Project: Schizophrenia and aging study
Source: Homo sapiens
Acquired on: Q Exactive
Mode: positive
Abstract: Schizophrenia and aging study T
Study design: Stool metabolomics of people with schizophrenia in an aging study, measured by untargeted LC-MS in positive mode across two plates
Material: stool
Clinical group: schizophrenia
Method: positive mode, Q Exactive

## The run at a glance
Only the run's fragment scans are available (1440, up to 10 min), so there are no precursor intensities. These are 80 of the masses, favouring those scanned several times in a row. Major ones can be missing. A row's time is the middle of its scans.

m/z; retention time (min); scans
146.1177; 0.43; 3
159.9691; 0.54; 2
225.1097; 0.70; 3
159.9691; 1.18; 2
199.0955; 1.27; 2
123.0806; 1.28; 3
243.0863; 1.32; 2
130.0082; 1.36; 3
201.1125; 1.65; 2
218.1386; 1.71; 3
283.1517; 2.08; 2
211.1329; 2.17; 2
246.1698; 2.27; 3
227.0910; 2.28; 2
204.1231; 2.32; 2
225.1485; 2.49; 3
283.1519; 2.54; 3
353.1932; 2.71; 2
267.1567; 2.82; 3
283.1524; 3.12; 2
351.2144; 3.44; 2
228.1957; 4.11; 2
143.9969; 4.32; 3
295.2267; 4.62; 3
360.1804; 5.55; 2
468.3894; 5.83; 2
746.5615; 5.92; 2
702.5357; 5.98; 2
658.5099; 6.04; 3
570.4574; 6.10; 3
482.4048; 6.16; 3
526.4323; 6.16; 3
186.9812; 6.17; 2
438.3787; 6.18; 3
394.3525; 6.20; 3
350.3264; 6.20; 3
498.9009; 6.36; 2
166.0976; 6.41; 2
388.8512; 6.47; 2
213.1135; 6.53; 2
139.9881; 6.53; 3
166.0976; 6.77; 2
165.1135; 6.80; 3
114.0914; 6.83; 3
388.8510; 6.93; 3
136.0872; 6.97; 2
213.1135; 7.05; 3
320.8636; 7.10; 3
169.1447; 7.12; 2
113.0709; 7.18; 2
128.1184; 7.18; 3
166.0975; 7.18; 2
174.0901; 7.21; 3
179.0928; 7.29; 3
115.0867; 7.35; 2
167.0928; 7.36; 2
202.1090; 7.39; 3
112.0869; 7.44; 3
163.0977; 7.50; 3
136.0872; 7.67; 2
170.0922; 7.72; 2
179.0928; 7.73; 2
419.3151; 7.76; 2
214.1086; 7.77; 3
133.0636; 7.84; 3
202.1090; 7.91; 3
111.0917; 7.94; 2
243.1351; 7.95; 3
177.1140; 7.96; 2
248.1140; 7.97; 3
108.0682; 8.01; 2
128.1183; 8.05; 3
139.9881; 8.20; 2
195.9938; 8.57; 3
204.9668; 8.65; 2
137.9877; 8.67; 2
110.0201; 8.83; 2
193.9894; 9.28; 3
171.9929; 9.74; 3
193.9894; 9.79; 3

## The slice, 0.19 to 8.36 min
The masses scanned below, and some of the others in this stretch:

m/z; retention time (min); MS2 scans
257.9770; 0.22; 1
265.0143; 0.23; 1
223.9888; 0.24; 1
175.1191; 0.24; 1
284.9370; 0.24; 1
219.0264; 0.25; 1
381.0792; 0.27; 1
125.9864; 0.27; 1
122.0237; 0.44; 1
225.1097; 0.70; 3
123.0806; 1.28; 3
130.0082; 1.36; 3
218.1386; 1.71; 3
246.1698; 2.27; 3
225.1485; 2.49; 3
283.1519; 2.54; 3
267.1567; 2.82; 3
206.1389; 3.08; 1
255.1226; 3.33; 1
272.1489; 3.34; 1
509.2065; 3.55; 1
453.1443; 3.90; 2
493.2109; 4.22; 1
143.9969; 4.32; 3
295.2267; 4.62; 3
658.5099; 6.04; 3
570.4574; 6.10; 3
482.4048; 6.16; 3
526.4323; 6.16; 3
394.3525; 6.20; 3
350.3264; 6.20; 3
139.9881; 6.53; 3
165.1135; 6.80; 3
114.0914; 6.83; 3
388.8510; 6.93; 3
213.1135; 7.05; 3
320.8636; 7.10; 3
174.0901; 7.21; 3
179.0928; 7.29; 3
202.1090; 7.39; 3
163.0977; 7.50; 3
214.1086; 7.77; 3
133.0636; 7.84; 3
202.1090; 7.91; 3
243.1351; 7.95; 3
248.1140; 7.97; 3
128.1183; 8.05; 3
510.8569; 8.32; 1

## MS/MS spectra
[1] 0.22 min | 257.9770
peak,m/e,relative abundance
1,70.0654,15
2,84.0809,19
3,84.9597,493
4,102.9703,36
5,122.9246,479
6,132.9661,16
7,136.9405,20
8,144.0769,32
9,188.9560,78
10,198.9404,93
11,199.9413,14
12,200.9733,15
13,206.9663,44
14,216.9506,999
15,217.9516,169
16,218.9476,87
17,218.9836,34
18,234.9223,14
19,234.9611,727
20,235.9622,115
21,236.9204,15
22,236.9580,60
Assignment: Likely inorganic or metal-containing ion. (p = 0.80)

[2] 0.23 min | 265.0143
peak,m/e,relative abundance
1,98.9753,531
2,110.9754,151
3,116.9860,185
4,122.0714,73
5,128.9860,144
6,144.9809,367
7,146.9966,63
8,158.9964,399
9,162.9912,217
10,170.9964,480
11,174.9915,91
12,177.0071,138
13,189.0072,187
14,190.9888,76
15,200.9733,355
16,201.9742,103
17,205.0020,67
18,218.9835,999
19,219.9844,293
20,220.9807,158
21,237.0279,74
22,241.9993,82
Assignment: Probably not a sample metabolite as such: calcium adduct ion, CaC12H7N3O2+. (p = 0.61)

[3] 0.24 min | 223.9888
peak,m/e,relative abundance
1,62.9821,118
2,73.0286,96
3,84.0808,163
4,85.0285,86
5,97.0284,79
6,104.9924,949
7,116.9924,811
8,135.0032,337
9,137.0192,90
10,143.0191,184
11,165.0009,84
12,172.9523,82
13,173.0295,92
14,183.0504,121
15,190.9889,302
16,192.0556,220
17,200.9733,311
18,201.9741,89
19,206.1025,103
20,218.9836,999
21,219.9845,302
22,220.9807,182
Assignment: Likely inorganic or metal-containing ion. A better scan would help confirm this. (p = 0.78)

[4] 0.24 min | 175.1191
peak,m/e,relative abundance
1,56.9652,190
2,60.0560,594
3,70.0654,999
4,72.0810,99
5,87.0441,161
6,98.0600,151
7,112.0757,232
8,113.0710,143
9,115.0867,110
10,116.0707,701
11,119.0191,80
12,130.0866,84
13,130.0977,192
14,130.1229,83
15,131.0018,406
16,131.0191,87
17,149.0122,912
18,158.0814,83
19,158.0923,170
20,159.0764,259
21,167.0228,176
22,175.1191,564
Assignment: [M+H]+ of C6H14N4O2; best candidate, uncertain: Arginine, NC(N)=NCCCC(N)C(=O)O. (p = 0.58).
Chance of each structure for C6H14N4O2 [M+H]+: Arginine, NC(N)=NCCCC(N)C(=O)O (0.58); 5-amino-2-(diaminomethylideneamino)pentanoic acid, NCCCC(N=C(N)N)C(=O)O (0.03); other (0.39)
Peak assignments: 175.1191: C6H15N4O2+ precursor; 158.0923: C6H12N3O2+ (loss of NH3); 130.0977: C5H12N3O+ (loss of CH3NO); 116.0707: C5H10NO2+ (loss of CH5N3); 115.0867: C5H11N2O+ (loss of CH4N2O); 113.0710: C5H9N2O+ (loss of CH6N2O); 98.0600: C5H8NO+ (loss of CH7N3O); 87.0441: C4H7O2+ (loss of C2H8N4); 72.0810: C4H10N+; 70.0654: C4H8N+

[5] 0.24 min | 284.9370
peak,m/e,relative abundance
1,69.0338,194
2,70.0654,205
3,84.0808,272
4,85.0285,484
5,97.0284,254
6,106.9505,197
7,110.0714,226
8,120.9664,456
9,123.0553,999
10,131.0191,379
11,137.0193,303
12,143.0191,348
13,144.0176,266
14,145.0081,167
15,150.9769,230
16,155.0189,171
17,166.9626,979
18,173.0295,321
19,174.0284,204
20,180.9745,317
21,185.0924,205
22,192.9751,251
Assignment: Likely inorganic or metal-containing ion. A better scan would help confirm this. (p = 0.67)

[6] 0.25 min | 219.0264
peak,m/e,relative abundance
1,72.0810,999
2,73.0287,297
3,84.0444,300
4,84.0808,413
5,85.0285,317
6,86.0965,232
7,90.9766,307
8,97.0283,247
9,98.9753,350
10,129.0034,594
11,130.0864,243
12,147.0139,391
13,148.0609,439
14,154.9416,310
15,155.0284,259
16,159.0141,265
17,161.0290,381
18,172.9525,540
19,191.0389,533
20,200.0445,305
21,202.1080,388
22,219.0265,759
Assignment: By mass alone: 97.0283 C5H5O2+, 85.0285 C4H5O2+, 84.0444 C4H6NO+, 73.0287 C3H5O2+. Formula: undetermined. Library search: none.

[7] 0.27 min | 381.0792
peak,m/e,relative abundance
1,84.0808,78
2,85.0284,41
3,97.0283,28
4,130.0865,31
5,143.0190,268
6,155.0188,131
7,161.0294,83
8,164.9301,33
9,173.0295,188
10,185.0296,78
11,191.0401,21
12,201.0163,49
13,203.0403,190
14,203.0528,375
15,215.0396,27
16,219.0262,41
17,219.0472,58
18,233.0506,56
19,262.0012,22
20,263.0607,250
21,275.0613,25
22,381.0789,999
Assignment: Precursor loses C6H10O5 to 219.0262, C6H12O6 to 201.0163. By mass alone: 130.0865 C6H12NO2+, 97.0283 C5H5O2+, 85.0284 C4H5O2+, 84.0808 C5H10N+. Formula: undetermined. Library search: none.

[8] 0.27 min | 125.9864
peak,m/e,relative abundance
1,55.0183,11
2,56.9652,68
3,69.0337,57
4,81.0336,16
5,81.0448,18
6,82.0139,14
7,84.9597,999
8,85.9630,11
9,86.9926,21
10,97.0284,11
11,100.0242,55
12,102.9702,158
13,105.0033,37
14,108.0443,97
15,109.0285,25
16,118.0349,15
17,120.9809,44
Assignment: Probably not a sample metabolite as such: calcium adduct ion, CaC3H4NO2+. (p = 0.65)

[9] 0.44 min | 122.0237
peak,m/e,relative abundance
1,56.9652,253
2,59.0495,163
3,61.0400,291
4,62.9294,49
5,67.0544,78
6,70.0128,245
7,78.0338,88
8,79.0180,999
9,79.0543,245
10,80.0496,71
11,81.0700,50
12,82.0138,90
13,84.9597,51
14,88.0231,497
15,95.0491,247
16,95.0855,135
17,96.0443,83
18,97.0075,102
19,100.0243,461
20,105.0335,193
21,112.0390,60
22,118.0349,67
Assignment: Tentative composition C6H4NO2+.

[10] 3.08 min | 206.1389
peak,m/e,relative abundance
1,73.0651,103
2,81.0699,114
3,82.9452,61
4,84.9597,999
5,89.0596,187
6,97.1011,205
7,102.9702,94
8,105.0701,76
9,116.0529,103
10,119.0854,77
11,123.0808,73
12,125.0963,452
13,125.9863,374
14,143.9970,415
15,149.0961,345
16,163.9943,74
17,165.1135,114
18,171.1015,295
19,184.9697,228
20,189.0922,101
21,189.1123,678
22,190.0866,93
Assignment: The ion is C9H20NO4+. Much of the strong signal is not assigned to this ion.

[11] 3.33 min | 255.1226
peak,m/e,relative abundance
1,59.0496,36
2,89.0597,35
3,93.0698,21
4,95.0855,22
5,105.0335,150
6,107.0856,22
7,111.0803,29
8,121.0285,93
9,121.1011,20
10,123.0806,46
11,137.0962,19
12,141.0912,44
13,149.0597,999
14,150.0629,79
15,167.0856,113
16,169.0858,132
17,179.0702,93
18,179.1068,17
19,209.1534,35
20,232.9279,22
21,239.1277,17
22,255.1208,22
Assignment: [M+H]+ of C13H18O5; best candidate, uncertain: 2-[2-(2-hydroxyethoxy)ethoxy]ethyl benzoate, O=C(OCCOCCOCCO)c1ccccc1. (p = 0.59). Likely class: Benzene and substituted derivatives.
Chance of each structure for C13H18O5 [M+H]+: 2-[2-(2-hydroxyethoxy)ethoxy]ethyl benzoate, O=C(OCCOCCOCCO)c1ccccc1 (0.59); other (0.41)
Peak assignments: 255.1208: C13H19O5+ precursor; 179.0702: C10H11O3+ (loss of C3H8O2); 169.0858: C9H13O3+ (loss of C4H6O2); 149.0597: C9H9O2+; 141.0912: C8H13O2+; 123.0806: C8H11O+; 121.0285: C7H5O2+; 105.0335: C7H5O+

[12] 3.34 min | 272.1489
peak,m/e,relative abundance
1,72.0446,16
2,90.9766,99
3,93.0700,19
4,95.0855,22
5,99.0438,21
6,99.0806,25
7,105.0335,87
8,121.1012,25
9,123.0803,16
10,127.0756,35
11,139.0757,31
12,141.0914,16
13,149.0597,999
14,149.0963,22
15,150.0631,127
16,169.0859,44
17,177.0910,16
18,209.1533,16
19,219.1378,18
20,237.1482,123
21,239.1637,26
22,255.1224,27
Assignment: Appears at about the same time as scan 11, and together they fit one molecule, C13H18O5, as [M+H]+ there and [M+NH4]+ here. [M+NH4]+ of C13H18O5; best candidate, uncertain: 2-[2-(2-hydroxyethoxy)ethoxy]ethyl benzoate, O=C(OCCOCCOCCO)c1ccccc1. (p = 0.55). Likely class: Benzene and substituted derivatives.
Chance of each structure for C13H18O5 [M+NH4]+: 2-[2-(2-hydroxyethoxy)ethoxy]ethyl benzoate, O=C(OCCOCCOCCO)c1ccccc1 (0.55); other (0.45)
Peak assignments: 169.0859: C9H13O3+; 149.0597: C9H9O2+; 105.0335: C7H5O+

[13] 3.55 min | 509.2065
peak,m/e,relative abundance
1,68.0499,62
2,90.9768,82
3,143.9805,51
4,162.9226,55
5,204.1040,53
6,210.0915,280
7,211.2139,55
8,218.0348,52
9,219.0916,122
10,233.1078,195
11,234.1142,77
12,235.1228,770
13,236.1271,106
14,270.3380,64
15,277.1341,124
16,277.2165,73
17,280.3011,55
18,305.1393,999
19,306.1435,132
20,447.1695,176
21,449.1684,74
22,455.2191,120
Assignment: By mass alone: 68.0499 C4H6N+. Formula: undetermined. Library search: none.

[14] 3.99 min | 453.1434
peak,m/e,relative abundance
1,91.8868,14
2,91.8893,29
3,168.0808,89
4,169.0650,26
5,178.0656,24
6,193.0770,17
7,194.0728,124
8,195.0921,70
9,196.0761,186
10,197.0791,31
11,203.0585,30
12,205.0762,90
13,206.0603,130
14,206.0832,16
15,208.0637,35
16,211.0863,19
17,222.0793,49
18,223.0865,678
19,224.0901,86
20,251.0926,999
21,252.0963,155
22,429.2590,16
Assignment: C22H22ClN6O3+; most likely C22H21ClN6O3 as [M+H]+. No structure assigned. (p = 0.94). Likely class: Benzene and substituted derivatives.
Chance of each structure for C22H21ClN6O3 [M+H]+: CCCCc1nc(Cl)c(C(=O)O)n1Cc1ccc(-c2ccccc2-c2nn[nH]n2)c(O)c1 (in silico) (0.09); CCCCc1nc(Cl)c(C(=O)O)n1Cc1ccc(-c2ccc(O)cc2-c2nn[nH]n2)cc1 (0.08); CCCCc1nc(Cl)c(C(=O)O)n1Cc1ccc(-c2cc(O)ccc2-c2nn[nH]n2)cc1 (in silico) (0.04); other (0.79)
Peak assignments: 251.0926: C14H11N4O+; 223.0865: C14H11N2O+; 222.0793: C11H13ClN3+; 206.0603: C14H8NO+; 205.0762: C14H9N2+; 196.0761: C13H10NO+; 195.0921: C13H11N2+; 194.0728: C11H13ClN+; 168.0808: C12H10N+

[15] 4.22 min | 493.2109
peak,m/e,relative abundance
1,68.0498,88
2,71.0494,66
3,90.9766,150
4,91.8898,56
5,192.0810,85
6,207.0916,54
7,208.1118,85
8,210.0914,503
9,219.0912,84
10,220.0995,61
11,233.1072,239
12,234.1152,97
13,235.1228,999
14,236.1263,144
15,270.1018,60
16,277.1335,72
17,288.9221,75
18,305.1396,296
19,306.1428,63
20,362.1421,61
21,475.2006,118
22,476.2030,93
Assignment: Tentative composition C26H30ClN6O2+. (p = 0.68).
Peak assignments: 475.2006: C26H28ClN6O+ (loss of H2O); 362.1421: C22H21ClN3+; 305.1396: C18H17N4O+; 277.1335: C18H17N2O+; 270.1018: C18H12N3+; 235.1228: C16H15N2+; 233.1072: C16H13N2+; 219.0912: C15H11N2+; 210.0914: C14H12NO+; 208.1118: C15H14N+; 207.0916: C14H11N2+; 192.0810: C14H10N+; 71.0494: C4H7O+; 68.0498: C4H6N+

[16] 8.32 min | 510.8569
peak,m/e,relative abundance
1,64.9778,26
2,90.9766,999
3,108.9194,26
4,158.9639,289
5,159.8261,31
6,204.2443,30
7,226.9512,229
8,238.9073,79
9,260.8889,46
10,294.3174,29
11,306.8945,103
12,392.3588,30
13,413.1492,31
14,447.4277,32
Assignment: Likely inorganic or metal-containing ion. (p = 0.80)

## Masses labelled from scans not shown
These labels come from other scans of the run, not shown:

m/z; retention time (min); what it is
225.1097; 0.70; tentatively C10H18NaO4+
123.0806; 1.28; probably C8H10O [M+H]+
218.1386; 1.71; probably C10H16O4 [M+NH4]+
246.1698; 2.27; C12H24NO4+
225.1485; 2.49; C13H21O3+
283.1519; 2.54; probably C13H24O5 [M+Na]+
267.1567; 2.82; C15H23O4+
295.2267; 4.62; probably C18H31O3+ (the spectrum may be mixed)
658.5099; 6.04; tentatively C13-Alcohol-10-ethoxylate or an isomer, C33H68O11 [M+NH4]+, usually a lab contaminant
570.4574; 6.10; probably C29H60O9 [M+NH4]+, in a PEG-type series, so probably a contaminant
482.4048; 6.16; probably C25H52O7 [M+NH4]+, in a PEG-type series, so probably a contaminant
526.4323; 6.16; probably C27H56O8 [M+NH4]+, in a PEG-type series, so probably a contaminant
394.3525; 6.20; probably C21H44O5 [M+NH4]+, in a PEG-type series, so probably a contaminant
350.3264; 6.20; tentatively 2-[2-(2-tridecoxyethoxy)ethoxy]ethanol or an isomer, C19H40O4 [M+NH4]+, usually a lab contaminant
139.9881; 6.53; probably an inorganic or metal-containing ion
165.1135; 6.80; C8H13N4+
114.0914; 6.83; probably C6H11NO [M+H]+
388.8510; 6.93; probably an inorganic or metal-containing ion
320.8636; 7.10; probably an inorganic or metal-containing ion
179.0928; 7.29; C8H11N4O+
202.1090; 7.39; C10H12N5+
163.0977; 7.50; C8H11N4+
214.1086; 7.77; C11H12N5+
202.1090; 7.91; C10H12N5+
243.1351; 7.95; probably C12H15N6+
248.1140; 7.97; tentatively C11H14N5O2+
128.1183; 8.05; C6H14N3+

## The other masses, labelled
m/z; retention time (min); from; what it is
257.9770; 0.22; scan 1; probably an inorganic or metal-containing ion
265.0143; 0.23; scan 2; probably a calcium adduct ion
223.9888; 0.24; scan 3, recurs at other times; probably an inorganic or metal-containing ion (perhaps background, or a peak's tail)
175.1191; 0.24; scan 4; tentatively Arginine, C6H14N4O2 [M+H]+
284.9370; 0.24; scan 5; probably an inorganic or metal-containing ion
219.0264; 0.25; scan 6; unlabelled
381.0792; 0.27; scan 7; unlabelled
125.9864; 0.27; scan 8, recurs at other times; probably a calcium adduct ion (perhaps background, or a peak's tail)
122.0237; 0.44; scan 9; tentatively C6H4NO2+
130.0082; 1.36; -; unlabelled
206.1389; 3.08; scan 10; probably C9H20NO4+ (the spectrum may be mixed)
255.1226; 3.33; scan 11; tentatively 2-[2-(2-hydroxyethoxy)ethoxy]ethyl benzoate, C13H18O5 [M+H]+, usually a lab contaminant
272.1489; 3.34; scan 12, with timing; probably [M+NH4]+ of the molecule that gives 255.1226 (tentatively 2-[2-(2-hydroxyethoxy)ethoxy]ethyl benzoate), usually a lab contaminant
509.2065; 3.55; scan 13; unlabelled
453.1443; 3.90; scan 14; probably C22H21ClN6O3 [M+H]+
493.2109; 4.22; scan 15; tentatively C26H30ClN6O2+
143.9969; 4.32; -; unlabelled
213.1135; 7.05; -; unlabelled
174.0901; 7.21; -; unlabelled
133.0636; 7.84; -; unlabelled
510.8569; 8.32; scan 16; probably an inorganic or metal-containing ion

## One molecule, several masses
- At 3.33 min, 2 masses probably come from one molecule, tentatively 2-[2-(2-hydroxyethoxy)ethoxy]ethyl benzoate (C13H18O5), usually a lab contaminant: 255.1226 [M+H]+ and 272.1489 [M+NH4]+.